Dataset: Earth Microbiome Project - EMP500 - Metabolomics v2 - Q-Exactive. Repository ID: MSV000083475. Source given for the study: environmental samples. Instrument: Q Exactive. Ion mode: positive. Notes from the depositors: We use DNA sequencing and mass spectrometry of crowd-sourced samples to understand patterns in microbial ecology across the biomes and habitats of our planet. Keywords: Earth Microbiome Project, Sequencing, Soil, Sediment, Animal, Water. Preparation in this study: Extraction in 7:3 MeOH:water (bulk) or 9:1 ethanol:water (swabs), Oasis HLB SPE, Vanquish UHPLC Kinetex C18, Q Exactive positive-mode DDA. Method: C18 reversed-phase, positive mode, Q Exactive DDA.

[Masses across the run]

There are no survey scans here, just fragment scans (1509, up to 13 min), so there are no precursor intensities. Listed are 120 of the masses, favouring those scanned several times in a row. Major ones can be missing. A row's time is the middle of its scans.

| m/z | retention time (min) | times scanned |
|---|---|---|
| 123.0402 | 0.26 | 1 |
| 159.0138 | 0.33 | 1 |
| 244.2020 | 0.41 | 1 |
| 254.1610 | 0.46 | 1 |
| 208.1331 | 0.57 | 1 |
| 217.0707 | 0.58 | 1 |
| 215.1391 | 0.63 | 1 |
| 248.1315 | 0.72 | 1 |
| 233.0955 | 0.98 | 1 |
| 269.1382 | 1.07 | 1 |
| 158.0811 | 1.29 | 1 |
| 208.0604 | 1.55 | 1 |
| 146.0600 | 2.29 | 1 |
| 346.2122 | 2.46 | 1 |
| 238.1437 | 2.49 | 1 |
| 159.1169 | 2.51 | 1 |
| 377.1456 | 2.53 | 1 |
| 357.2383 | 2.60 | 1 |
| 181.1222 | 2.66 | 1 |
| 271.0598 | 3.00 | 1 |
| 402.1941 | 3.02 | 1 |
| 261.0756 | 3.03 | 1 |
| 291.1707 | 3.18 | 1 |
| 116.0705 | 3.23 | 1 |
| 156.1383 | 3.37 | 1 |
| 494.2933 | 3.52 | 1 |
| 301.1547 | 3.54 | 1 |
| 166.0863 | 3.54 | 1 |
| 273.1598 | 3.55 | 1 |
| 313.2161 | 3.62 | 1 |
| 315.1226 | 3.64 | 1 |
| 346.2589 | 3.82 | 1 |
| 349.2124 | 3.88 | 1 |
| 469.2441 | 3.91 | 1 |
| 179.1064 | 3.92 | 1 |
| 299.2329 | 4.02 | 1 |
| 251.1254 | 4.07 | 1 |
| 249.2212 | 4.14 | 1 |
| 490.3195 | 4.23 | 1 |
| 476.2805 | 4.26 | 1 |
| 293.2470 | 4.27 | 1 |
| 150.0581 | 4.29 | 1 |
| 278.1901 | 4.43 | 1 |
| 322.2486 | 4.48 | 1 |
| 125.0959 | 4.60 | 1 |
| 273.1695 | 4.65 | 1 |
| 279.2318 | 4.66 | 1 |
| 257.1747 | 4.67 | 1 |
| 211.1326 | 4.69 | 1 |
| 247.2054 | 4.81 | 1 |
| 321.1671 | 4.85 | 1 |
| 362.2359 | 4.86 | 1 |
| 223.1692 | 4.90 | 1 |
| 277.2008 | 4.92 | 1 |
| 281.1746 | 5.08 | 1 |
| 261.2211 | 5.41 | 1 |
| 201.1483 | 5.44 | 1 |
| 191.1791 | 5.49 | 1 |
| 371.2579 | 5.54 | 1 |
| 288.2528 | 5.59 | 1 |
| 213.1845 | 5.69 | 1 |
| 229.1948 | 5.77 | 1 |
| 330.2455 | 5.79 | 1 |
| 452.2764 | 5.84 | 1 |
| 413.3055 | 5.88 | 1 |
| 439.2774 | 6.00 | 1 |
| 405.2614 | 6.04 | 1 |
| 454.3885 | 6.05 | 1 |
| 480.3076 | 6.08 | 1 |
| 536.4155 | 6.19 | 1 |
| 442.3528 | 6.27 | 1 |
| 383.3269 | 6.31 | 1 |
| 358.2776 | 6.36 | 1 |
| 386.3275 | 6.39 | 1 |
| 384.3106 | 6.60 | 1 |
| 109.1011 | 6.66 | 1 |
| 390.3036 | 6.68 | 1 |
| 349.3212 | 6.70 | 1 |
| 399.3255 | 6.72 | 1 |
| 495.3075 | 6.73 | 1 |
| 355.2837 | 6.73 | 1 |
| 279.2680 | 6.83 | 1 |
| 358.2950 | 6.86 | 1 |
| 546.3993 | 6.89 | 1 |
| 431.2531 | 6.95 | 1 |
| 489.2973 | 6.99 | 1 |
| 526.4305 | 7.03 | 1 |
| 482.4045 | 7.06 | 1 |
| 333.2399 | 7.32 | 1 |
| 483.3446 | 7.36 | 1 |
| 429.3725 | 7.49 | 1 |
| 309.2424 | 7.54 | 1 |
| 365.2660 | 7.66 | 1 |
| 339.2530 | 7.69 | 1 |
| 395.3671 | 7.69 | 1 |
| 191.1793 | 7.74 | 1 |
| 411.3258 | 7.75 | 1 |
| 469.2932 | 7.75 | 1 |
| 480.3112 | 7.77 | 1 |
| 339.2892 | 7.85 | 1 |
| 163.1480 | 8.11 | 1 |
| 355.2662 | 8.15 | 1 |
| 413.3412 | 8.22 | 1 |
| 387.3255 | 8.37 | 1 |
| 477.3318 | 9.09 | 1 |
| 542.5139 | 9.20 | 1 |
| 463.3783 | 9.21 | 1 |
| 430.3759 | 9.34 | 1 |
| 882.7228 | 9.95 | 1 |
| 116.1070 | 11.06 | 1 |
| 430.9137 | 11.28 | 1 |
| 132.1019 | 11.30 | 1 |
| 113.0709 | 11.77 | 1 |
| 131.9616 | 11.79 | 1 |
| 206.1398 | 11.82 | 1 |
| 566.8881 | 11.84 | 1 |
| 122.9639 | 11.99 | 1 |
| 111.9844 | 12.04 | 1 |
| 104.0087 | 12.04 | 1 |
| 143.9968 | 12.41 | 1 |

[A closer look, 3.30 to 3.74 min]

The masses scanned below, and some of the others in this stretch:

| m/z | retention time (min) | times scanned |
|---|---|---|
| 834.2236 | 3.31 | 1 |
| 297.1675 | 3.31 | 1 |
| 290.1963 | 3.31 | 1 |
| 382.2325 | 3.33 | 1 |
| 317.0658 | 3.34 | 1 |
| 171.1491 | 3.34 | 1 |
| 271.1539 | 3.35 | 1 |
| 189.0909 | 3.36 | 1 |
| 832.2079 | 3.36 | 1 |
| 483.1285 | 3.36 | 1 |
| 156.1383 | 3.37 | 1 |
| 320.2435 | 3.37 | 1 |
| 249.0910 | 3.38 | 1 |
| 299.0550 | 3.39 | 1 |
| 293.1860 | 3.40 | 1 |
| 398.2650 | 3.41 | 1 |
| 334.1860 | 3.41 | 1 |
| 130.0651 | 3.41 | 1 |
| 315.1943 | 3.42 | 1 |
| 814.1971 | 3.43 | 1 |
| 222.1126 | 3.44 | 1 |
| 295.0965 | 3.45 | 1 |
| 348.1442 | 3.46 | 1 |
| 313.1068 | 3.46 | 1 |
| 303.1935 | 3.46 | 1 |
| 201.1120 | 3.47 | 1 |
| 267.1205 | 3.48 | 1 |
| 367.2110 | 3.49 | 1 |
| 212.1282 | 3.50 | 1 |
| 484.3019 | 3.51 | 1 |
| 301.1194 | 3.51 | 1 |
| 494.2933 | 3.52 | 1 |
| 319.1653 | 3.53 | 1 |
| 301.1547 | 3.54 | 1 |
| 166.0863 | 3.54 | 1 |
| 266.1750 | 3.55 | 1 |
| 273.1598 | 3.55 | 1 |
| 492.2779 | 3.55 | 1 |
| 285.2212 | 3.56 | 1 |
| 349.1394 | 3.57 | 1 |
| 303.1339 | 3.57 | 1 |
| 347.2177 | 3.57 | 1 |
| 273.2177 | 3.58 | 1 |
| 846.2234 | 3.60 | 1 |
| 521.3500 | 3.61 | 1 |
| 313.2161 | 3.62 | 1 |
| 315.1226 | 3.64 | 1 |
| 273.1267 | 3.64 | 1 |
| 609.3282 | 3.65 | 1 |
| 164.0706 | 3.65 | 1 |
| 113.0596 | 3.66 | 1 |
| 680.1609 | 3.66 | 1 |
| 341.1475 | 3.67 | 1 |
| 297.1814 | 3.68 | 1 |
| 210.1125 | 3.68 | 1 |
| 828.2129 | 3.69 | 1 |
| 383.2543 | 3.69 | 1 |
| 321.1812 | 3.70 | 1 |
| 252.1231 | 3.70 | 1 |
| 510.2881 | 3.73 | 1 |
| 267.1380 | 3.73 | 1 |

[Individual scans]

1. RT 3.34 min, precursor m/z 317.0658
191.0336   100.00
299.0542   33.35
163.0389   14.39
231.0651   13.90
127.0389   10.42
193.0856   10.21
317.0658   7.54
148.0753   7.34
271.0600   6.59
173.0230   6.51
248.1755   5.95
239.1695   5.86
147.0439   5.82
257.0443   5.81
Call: The ion is C16H13O7+.
Assigned peaks: 127.0389: C6H7O3+; 147.0439: C9H7O2+; 163.0389: C9H7O3+; 191.0336: C10H7O4+; 231.0651: C13H11O4+ (C3H2O3 lost); 257.0443: C14H9O5+ (C2H4O2 lost); 271.0600: C15H11O5+ (CH2O2 lost); 299.0542: C16H11O6+ (H2O lost); 317.0658: C16H13O7+ precursor

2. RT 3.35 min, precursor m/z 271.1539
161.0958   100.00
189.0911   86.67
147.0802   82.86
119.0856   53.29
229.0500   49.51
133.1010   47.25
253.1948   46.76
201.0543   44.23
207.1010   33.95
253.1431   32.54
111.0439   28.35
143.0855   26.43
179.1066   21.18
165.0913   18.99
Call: Ion C14H23O5+, likely [M+H]+ of C14H22O5; structure open.
Assigned peaks: 111.0439: C6H7O2+; 119.0856: C9H11+; 133.1010: C10H13+; 143.0855: C11H11+; 147.0802: C10H11O+; 161.0958: C11H13O+; 165.0913: C10H13O2+; 179.1066: C11H15O2+ (C3H8O3 lost); 189.0911: C12H13O2+; 207.1010: C12H15O3+; 253.1431: C14H21O4+ (H2O lost)

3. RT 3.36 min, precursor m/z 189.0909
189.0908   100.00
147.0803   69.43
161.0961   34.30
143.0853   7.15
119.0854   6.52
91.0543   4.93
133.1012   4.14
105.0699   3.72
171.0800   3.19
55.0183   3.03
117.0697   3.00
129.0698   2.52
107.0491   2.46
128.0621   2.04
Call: The ion is C12H13O2+.
Assigned peaks: 55.0183: C3H3O+; 91.0543: C7H7+ (C5H6O2 lost); 105.0699: C8H9+ (C4H4O2 lost); 117.0697: C9H9+ (C3H4O2 lost); 119.0854: C9H11+ (C3H2O2 lost); 133.1012: C10H13+ (C2O2 lost); 143.0853: C11H11+ (CH2O2 lost); 147.0803: C10H11O+ (C2H2O lost); 161.0961: C11H13O+ (CO lost); 171.0800: C12H11O+ (H2O lost); 189.0908: C12H13O2+ precursor

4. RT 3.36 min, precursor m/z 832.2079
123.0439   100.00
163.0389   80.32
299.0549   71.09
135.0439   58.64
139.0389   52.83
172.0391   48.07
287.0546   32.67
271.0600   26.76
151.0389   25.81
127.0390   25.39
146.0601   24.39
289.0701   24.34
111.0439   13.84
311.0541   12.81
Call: By mass alone: 139.0389 C7H7O3+, 127.0390 C6H7O3+, 123.0439 C7H7O2+, 111.0439 C6H7O2+.

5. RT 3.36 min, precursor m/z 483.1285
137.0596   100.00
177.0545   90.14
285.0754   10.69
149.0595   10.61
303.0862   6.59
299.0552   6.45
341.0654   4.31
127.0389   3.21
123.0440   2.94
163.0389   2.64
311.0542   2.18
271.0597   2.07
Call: Ion C25H23O10+, likely [M+H]+ of C25H22O10; structure open.
Assigned peaks: 137.0596: C8H9O2+; 149.0595: C9H9O2+; 177.0545: C10H9O3+; 285.0754: C16H13O5+; 299.0552: C16H11O6+; 303.0862: C16H15O6+; 341.0654: C18H13O7+

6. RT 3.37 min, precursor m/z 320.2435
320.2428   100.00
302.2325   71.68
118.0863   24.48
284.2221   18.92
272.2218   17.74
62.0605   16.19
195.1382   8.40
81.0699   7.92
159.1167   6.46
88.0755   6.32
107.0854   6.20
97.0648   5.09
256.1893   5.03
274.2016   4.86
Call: Ion C16H34NO5+, likely [M+H]+ of C16H33NO5; structure open.
Assigned peaks: 62.0605: C2H8NO+; 81.0699: C6H9+; 88.0755: C4H10NO+; 97.0648: C6H9O+; 107.0854: C8H11+; 118.0863: C5H12NO2+; 159.1167: C12H15+; 272.2218: C15H30NO3+ (CH4O2 lost); 274.2016: C14H28NO4+ (C2H6O lost); 284.2221: C16H30NO3+ (2 H2O lost); 302.2325: C16H32NO4+ (H2O lost); 320.2428: C16H34NO5+ precursor

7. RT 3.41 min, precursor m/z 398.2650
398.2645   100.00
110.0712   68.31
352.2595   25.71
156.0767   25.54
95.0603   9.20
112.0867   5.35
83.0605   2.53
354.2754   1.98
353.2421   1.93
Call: Ion C20H36N3O5+, likely [M+H]+ of C20H35N3O5; structure open.
Assigned peaks: 95.0603: C5H7N2+; 110.0712: C5H8N3+; 112.0867: C5H10N3+; 156.0767: C6H10N3O2+; 352.2595: C19H34N3O3+ (CH2O2 lost); 398.2645: C20H36N3O5+ precursor

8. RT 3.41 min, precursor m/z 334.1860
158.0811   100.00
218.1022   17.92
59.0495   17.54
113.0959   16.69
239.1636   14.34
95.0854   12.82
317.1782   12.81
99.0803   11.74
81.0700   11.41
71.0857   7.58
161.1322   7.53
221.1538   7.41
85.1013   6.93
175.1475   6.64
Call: Ion formula probably C15H28NO7+. This ion alone may not settle the call.
Assigned peaks: 59.0495: C3H7O+; 71.0857: C5H11+; 81.0700: C6H9+; 85.1013: C6H13+; 95.0854: C7H11+; 99.0803: C6H11O+; 113.0959: C7H13O+; 158.0811: C7H12NO3+; 161.1322: C12H17+; 175.1475: C13H19+; 218.1022: C9H16NO5+; 221.1538: C14H21O2+; 239.1636: C14H23O3+ (CH5NO4 lost)

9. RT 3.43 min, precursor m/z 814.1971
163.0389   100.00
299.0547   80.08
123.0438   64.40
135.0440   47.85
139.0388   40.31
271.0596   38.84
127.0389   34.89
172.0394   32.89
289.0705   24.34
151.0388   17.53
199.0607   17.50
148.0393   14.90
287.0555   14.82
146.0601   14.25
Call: By mass alone: 139.0388 C7H7O3+, 127.0389 C6H7O3+, 123.0438 C7H7O2+.

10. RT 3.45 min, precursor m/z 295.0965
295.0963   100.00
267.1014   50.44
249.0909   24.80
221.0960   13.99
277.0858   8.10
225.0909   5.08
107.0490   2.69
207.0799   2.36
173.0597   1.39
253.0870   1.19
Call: The ion is C18H15O4+.
Assigned peaks: 107.0490: C7H7O+; 207.0799: C15H11O+ (C3H4O3 lost); 221.0960: C16H13O+ (C2H2O3 lost); 225.0909: C15H13O2+ (C3H2O2 lost); 249.0909: C17H13O2+ (CH2O2 lost); 267.1014: C17H15O3+ (CO lost); 277.0858: C18H13O3+ (H2O lost); 295.0963: C18H15O4+ precursor

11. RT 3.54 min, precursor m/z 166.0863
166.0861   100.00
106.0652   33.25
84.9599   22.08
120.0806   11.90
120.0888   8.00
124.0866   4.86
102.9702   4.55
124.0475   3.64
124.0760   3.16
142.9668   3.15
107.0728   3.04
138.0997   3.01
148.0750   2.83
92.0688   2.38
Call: Ion C9H12NO2+, likely [M+H]+ of C9H11NO2; structure open.
Structure candidates for C9H11NO2 [M+H]+, most likely first: 0.24 3-(4-Aminophenyl)propionic acid, Nc1ccc(CCC(=O)O)cc1; 0.03 3-(3-aminophenyl)propanoic acid, Nc1cccc(CCC(=O)O)c1; 0.73 other
Assigned peaks: 106.0652: C7H8N+ (C2H4O2 lost); 120.0806: C8H10N+ (CH2O2 lost); 124.0760: C7H10NO+ (C2H2O lost); 148.0750: C9H10NO+ (H2O lost); 166.0861: C9H12NO2+ precursor

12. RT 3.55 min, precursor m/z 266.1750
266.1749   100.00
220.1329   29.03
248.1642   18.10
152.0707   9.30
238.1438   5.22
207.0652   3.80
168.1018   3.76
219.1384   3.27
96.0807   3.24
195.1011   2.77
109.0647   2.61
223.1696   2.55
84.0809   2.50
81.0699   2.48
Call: The ion is C15H24NO3+.
Assigned peaks: 81.0699: C6H9+; 84.0809: C5H10N+; 96.0807: C6H10N+; 109.0647: C7H9O+; 152.0707: C8H10NO2+; 168.1018: C9H14NO2+ (C6H10O lost); 195.1011: C11H15O3+ (C4H9N lost); 219.1384: C14H19O2+ (CH5NO lost); 220.1329: C13H18NO2+ (C2H6O lost); 223.1696: C14H23O2+ (HNCO lost); 238.1438: C13H20NO3+ (C2H4 lost); 248.1642: C15H22NO2+ (H2O lost); 266.1749: C15H24NO3+ precursor

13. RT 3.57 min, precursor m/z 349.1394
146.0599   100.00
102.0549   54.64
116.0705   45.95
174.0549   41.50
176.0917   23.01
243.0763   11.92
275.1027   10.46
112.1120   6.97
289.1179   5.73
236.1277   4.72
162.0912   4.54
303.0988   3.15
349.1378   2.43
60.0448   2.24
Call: Ion C17H21N2O6+, likely [M+H]+ of C17H20N2O6; structure open. Class: Carboxylic acids and derivatives.
Structure candidates for C17H20N2O6 [M+H]+, most likely first: 0.15 CCOC(=O)C(CC(=O)OC)NC(=O)CC1C(=O)Nc2ccccc21 (in silico); 0.07 CCOC(=O)CC(NC(=O)CC1C(=O)Nc2ccccc21)C(=O)OC (in silico); 0.78 other
Assigned peaks: 102.0549: C4H8NO2+; 112.1120: C7H14N+; 116.0705: C5H10NO2+; 146.0599: C9H8NO+; 162.0912: C10H12NO+; 174.0549: C10H8NO2+; 176.0917: C7H14NO4+; 236.1277: C13H18NO3+; 243.0763: C13H11N2O3+; 275.1027: C14H15N2O4+ (C3H6O2 lost); 289.1179: C15H17N2O4+ (C2H4O2 lost); 349.1378: C17H21N2O6+ precursor

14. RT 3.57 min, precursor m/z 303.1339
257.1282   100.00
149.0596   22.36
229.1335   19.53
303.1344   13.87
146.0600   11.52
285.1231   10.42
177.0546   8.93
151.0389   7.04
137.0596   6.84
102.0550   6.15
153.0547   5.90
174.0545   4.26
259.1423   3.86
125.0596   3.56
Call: The ion is C16H19N2O4+.
Assigned peaks: 102.0550: C4H8NO2+; 137.0596: C8H9O2+; 146.0600: C9H8NO+; 149.0596: C9H9O2+; 151.0389: C8H7O3+; 153.0547: C8H9O3+; 174.0545: C10H8NO2+; 177.0546: C10H9O3+; 229.1335: C14H17N2O+ (C2H2O3 lost); 257.1282: C15H17N2O2+ (CH2O2 lost); 285.1231: C16H17N2O3+ (H2O lost); 303.1344: C16H19N2O4+ precursor

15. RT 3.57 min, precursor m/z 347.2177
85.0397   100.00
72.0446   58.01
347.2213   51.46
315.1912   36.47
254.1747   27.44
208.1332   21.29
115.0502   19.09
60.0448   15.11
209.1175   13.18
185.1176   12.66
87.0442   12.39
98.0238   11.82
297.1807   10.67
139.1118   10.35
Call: Losses from the precursor: CH4O to 315.1912. By mass alone: 139.1118 C9H15O+, 115.0502 C4H7N2O2+, 98.0238 C4H4NO2+, 87.0442 C4H7O2+, 85.0397 C3H5N2O+, 72.0446 C3H6NO+, 60.0448 C2H6NO+. Ranked ion formulas (unconfirmed): C16H31N2O6+, score 0.26.

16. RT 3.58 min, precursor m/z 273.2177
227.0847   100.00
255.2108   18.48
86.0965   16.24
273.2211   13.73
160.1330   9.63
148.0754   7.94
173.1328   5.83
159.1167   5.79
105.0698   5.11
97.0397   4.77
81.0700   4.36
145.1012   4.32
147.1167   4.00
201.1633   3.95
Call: Ion formula probably C14H29N2O3+. This scan alone may not settle the call. Some main peaks are unassigned, so the spectrum may be mixed.

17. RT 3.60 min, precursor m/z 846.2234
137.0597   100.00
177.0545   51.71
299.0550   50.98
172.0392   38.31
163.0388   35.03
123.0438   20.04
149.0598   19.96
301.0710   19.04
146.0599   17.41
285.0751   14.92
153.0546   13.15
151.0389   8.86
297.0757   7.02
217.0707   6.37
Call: By mass alone: 153.0546 C8H9O3+, 137.0597 C8H9O2+, 123.0438 C7H7O2+.

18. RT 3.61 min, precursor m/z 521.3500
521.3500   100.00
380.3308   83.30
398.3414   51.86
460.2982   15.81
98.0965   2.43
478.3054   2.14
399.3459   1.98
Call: Losses from the precursor: C2H8NO4P to 380.3308. Ranked ion formulas (unconfirmed): C29H50N2O4P+, score 0.12.

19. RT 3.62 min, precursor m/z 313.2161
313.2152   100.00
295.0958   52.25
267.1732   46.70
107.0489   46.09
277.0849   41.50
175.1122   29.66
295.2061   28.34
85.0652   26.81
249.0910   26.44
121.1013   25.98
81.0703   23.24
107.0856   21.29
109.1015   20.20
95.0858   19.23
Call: Losses from the precursor: H2O to 295.2061, C2H6O to 267.1732. By mass alone: 109.1015 C8H13+, 107.0856 C8H11+, 107.0489 C7H7O+, 95.0858 C7H11+, 85.0652 C5H9O+, 81.0703 C6H9+.

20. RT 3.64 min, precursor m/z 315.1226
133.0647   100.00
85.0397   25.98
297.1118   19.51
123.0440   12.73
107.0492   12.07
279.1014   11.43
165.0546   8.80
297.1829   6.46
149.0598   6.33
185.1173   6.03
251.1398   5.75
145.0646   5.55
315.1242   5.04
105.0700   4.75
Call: Ion C18H19O5+, likely [M+H]+ of C18H18O5; structure open.
Structure candidates for C18H18O5 [M+H]+, most likely first: 0.26 5-Hydroxyenterolactone, O=C1OCC(Cc2cccc(O)c2)C1Cc1cc(O)cc(O)c1; 0.10 4'-Hydroxyenterolactone, O=C1OCC(Cc2ccc(O)c(O)c2)C1Cc1cccc(O)c1; 0.08 4-Hydroxyenterolactone, O=C1OCC(Cc2cccc(O)c2)C1Cc1ccc(O)c(O)c1; 0.04 6'-Hydroxyenterolactone, O=C1OCC(Cc2cc(O)ccc2O)C1Cc1cccc(O)c1; 0.04 6-Hydroxyenterolactone, O=C1OCC(Cc2cccc(O)c2)C1Cc1cc(O)ccc1O; 0.48 other
Assigned peaks: 105.0700: C8H9+; 107.0492: C7H7O+; 123.0440: C7H7O2+; 133.0647: C9H9O+; 145.0646: C10H9O+; 149.0598: C9H9O2+; 165.0546: C9H9O3+; 279.1014: C18H15O3+ (2 H2O lost); 297.1118: C18H17O4+ (H2O lost); 315.1242: C18H19O5+ precursor

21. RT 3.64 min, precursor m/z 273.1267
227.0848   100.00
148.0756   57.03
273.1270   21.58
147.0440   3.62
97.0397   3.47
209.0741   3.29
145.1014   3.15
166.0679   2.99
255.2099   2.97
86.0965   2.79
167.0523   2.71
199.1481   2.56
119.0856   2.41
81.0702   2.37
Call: [M+H]+ of C12H20N2O3S, probably CCOC(=O)CCCCC1SCC2NC(=O)NC21.
Structure candidates for C12H20N2O3S [M+H]+, most likely first: 0.71 CCOC(=O)CCCCC1SCC2NC(=O)NC21; 0.29 other
Assigned peaks: 148.0756: C9H10NO+; 227.0848: C10H15N2O2S+ (C2H6O lost); 273.1270: C12H21N2O3S+ precursor

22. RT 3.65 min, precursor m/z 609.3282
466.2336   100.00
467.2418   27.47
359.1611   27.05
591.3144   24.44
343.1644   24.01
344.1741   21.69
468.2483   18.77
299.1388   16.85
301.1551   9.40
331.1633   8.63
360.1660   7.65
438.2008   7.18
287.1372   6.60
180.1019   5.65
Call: Ion C33H45N4O7+, likely [M+H]+ of C33H44N4O7; structure open. Class: Tetrapyrroles and derivatives.
Assigned peaks: 180.1019: C10H14NO2+; 299.1388: C17H19N2O3+; 301.1551: C17H21N2O3+; 343.1644: C19H23N2O4+; 438.2008: C24H28N3O5+; 466.2336: C26H32N3O5+; 467.2418: C28H35O6+; 468.2483: C26H34N3O5+

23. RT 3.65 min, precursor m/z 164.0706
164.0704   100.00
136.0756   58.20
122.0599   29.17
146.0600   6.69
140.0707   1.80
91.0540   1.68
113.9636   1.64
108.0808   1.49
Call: The ion is C9H10NO2+.
Assigned peaks: 122.0599: C7H8NO+ (C2H2O lost); 136.0756: C8H10NO+ (CO lost); 146.0600: C9H8NO+ (H2O lost); 164.0704: C9H10NO2+ precursor

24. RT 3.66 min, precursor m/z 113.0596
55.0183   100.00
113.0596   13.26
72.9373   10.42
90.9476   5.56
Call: The ion is C6H9O2+.
Assigned peaks: 55.0183: C3H3O+ (C3H6O lost); 113.0596: C6H9O2+ precursor

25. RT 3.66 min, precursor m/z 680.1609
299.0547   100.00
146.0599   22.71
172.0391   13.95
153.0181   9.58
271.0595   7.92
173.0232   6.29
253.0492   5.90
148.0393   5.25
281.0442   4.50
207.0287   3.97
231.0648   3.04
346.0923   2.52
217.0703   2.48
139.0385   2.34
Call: Ranked ion formulas (unconfirmed): C33H30NO15+, score 0.77. The first would be C33H26O15 as [M+NH4]+. Under C33H30NO15+: assigned product ions: 299.0547 C16H11O6+, 281.0442 C16H9O5+, 271.0595 C15H11O5+, 253.0492 C15H9O4+, 172.0391 C10H6NO2+, 153.0181 C7H5O4+.

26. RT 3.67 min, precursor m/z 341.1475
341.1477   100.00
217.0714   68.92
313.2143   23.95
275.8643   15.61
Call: Ion formula probably C17H22N2NaO4+. This scan alone may not settle the call.
Assigned peaks: 217.0714: C10H12NNaO3+•; 341.1477: C17H22N2NaO4+ precursor

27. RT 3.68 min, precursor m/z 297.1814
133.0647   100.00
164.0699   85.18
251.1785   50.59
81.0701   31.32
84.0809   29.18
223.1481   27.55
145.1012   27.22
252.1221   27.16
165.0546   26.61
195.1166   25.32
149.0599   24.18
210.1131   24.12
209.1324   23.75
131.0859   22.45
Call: By mass alone: 145.1012 C11H13+, 131.0859 C10H11+, 84.0809 C5H10N+, 81.0701 C6H9+. Often a marker: 84.0809 (lysine or pipecolate immonium); isomers are possible.

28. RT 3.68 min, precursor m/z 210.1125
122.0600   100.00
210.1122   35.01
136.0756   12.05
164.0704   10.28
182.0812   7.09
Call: Ion C11H16NO3+, likely [M+H]+ of C11H15NO3; structure open.
Assigned peaks: 122.0600: C7H8NO+ (C4H8O2 lost); 136.0756: C8H10NO+ (C3H6O2 lost); 164.0704: C9H10NO2+ (C2H6O lost); 182.0812: C9H12NO3+ (C2H4 lost); 210.1122: C11H16NO3+ precursor

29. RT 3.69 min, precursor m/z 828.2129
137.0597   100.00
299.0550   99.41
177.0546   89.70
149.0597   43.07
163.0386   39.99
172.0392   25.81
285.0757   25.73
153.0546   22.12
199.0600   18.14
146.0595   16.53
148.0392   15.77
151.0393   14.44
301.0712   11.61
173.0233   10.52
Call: By mass alone: 153.0546 C8H9O3+, 146.0595 C9H8NO+, 137.0597 C8H9O2+.

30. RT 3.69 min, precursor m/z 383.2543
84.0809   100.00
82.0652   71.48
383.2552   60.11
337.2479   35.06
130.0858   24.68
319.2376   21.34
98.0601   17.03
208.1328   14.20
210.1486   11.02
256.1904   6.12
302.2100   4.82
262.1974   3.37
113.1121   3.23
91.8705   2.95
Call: Best formula C20H34N2O5 as [M+H]+; not identified further.
Assigned peaks: 82.0652: C5H8N+; 84.0809: C5H10N+; 98.0601: C5H8NO+; 130.0858: C6H12NO2+; 208.1328: C12H18NO2+; 210.1486: C12H20NO2+; 256.1904: C14H26NO3+; 319.2376: C19H31N2O2+ (CH2O2 + H2O lost); 337.2479: C19H33N2O3+ (CH2O2 lost); 383.2552: C20H35N2O5+ precursor

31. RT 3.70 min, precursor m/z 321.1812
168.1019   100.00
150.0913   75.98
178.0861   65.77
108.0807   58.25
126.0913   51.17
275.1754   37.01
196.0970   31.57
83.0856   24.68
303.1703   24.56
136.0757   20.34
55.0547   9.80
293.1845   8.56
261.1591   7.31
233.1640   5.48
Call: Ion C17H25N2O4+, likely [M+H]+ of C17H24N2O4; structure open.
Assigned peaks: 55.0547: C4H7+; 83.0856: C6H11+; 108.0807: C7H10N+; 126.0913: C7H12NO+; 136.0757: C8H10NO+; 150.0913: C9H12NO+; 168.1019: C9H14NO2+; 178.0861: C10H12NO2+; 196.0970: C10H14NO3+; 233.1640: C14H21N2O+ (C3H4O3 lost); 261.1591: C15H21N2O2+ (C2H4O2 lost); 275.1754: C16H23N2O2+ (CH2O2 lost); 303.1703: C17H23N2O3+ (H2O lost)

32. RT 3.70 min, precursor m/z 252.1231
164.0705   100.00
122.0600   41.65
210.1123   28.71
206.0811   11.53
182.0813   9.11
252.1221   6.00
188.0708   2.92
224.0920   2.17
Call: The ion is C13H18NO4+.
Assigned peaks: 122.0600: C7H8NO+; 164.0705: C9H10NO2+ (C4H8O2 lost); 182.0813: C9H12NO3+ (C4H6O lost); 206.0811: C11H12NO3+ (C2H6O lost); 210.1123: C11H16NO3+ (C2H2O lost); 252.1221: C13H18NO4+ precursor

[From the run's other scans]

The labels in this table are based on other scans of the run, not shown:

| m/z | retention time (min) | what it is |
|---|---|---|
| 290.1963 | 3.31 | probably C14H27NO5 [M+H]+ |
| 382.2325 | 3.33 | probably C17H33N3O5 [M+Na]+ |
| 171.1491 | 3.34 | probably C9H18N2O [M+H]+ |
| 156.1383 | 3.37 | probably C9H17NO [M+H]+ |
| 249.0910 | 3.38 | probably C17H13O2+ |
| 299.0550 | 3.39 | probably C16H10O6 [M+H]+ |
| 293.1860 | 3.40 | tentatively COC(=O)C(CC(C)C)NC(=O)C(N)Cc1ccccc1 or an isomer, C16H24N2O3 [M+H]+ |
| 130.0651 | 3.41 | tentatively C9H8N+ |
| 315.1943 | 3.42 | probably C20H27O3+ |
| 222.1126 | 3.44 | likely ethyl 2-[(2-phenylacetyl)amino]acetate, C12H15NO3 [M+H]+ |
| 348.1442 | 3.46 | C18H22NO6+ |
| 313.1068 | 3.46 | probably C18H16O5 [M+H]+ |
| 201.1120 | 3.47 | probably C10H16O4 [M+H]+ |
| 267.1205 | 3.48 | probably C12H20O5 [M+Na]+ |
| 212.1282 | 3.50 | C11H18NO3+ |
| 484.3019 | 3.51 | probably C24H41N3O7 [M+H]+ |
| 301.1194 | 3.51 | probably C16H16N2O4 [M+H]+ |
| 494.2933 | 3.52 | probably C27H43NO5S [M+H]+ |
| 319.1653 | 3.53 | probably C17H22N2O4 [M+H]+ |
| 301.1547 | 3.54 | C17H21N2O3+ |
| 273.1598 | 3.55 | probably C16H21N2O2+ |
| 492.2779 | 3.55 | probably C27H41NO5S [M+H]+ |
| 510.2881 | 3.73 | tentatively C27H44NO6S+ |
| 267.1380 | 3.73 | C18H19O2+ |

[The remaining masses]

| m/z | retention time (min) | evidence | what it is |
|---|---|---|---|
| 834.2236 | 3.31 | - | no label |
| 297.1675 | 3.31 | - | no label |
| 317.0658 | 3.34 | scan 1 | C16H13O7+ |
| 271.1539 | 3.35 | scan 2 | probably C14H22O5 [M+H]+ |
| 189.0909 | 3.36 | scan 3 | C12H13O2+ |
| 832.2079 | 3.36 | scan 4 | no label |
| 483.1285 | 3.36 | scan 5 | probably C25H22O10 [M+H]+ |
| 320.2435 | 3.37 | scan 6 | probably C16H33NO5 [M+H]+ |
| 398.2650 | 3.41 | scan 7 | probably C20H35N3O5 [M+H]+ |
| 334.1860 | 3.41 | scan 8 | tentatively C15H28NO7+ |
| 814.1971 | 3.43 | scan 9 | no label |
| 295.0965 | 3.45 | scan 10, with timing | probably [M+H-H2O]+ of the molecule that gives 313.1068 (C18H16O5) |
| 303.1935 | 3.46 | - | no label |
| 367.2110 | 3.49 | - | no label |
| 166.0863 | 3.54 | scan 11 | probably C9H11NO2 [M+H]+ |
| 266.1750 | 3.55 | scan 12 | C15H24NO3+ |
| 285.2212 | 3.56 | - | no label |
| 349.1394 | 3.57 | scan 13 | probably C17H20N2O6 [M+H]+ |
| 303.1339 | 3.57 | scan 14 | C16H19N2O4+ |
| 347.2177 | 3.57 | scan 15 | no label |
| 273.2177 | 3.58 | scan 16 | tentatively C14H29N2O3+ (the spectrum may be mixed) |
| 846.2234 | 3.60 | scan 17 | no label |
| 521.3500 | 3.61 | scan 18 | no label |
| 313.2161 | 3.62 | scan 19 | no label |
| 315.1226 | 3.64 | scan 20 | probably C18H18O5 [M+H]+ |
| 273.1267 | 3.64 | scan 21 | likely CCOC(=O)CCCCC1SCC2NC(=O)NC21, C12H20N2O3S [M+H]+ |
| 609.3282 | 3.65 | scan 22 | probably C33H44N4O7 [M+H]+ |
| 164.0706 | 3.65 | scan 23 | C9H10NO2+ |
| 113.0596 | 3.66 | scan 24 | C6H9O2+ |
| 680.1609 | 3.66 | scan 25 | no label |
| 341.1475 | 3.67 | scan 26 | tentatively C17H22N2NaO4+ |
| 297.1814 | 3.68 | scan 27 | no label |
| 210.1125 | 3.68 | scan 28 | probably C11H15NO3 [M+H]+ |
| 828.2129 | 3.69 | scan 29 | no label |
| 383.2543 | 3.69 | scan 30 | probably C20H34N2O5 [M+H]+ |
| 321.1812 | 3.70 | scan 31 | probably C17H24N2O4 [M+H]+ |
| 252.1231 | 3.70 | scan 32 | C13H18NO4+ |

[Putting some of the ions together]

- At 3.46 min, 2 masses probably come from one molecule, C18H16O5: 313.1068 [M+H]+ and 295.0965 [M+H-H2O]+.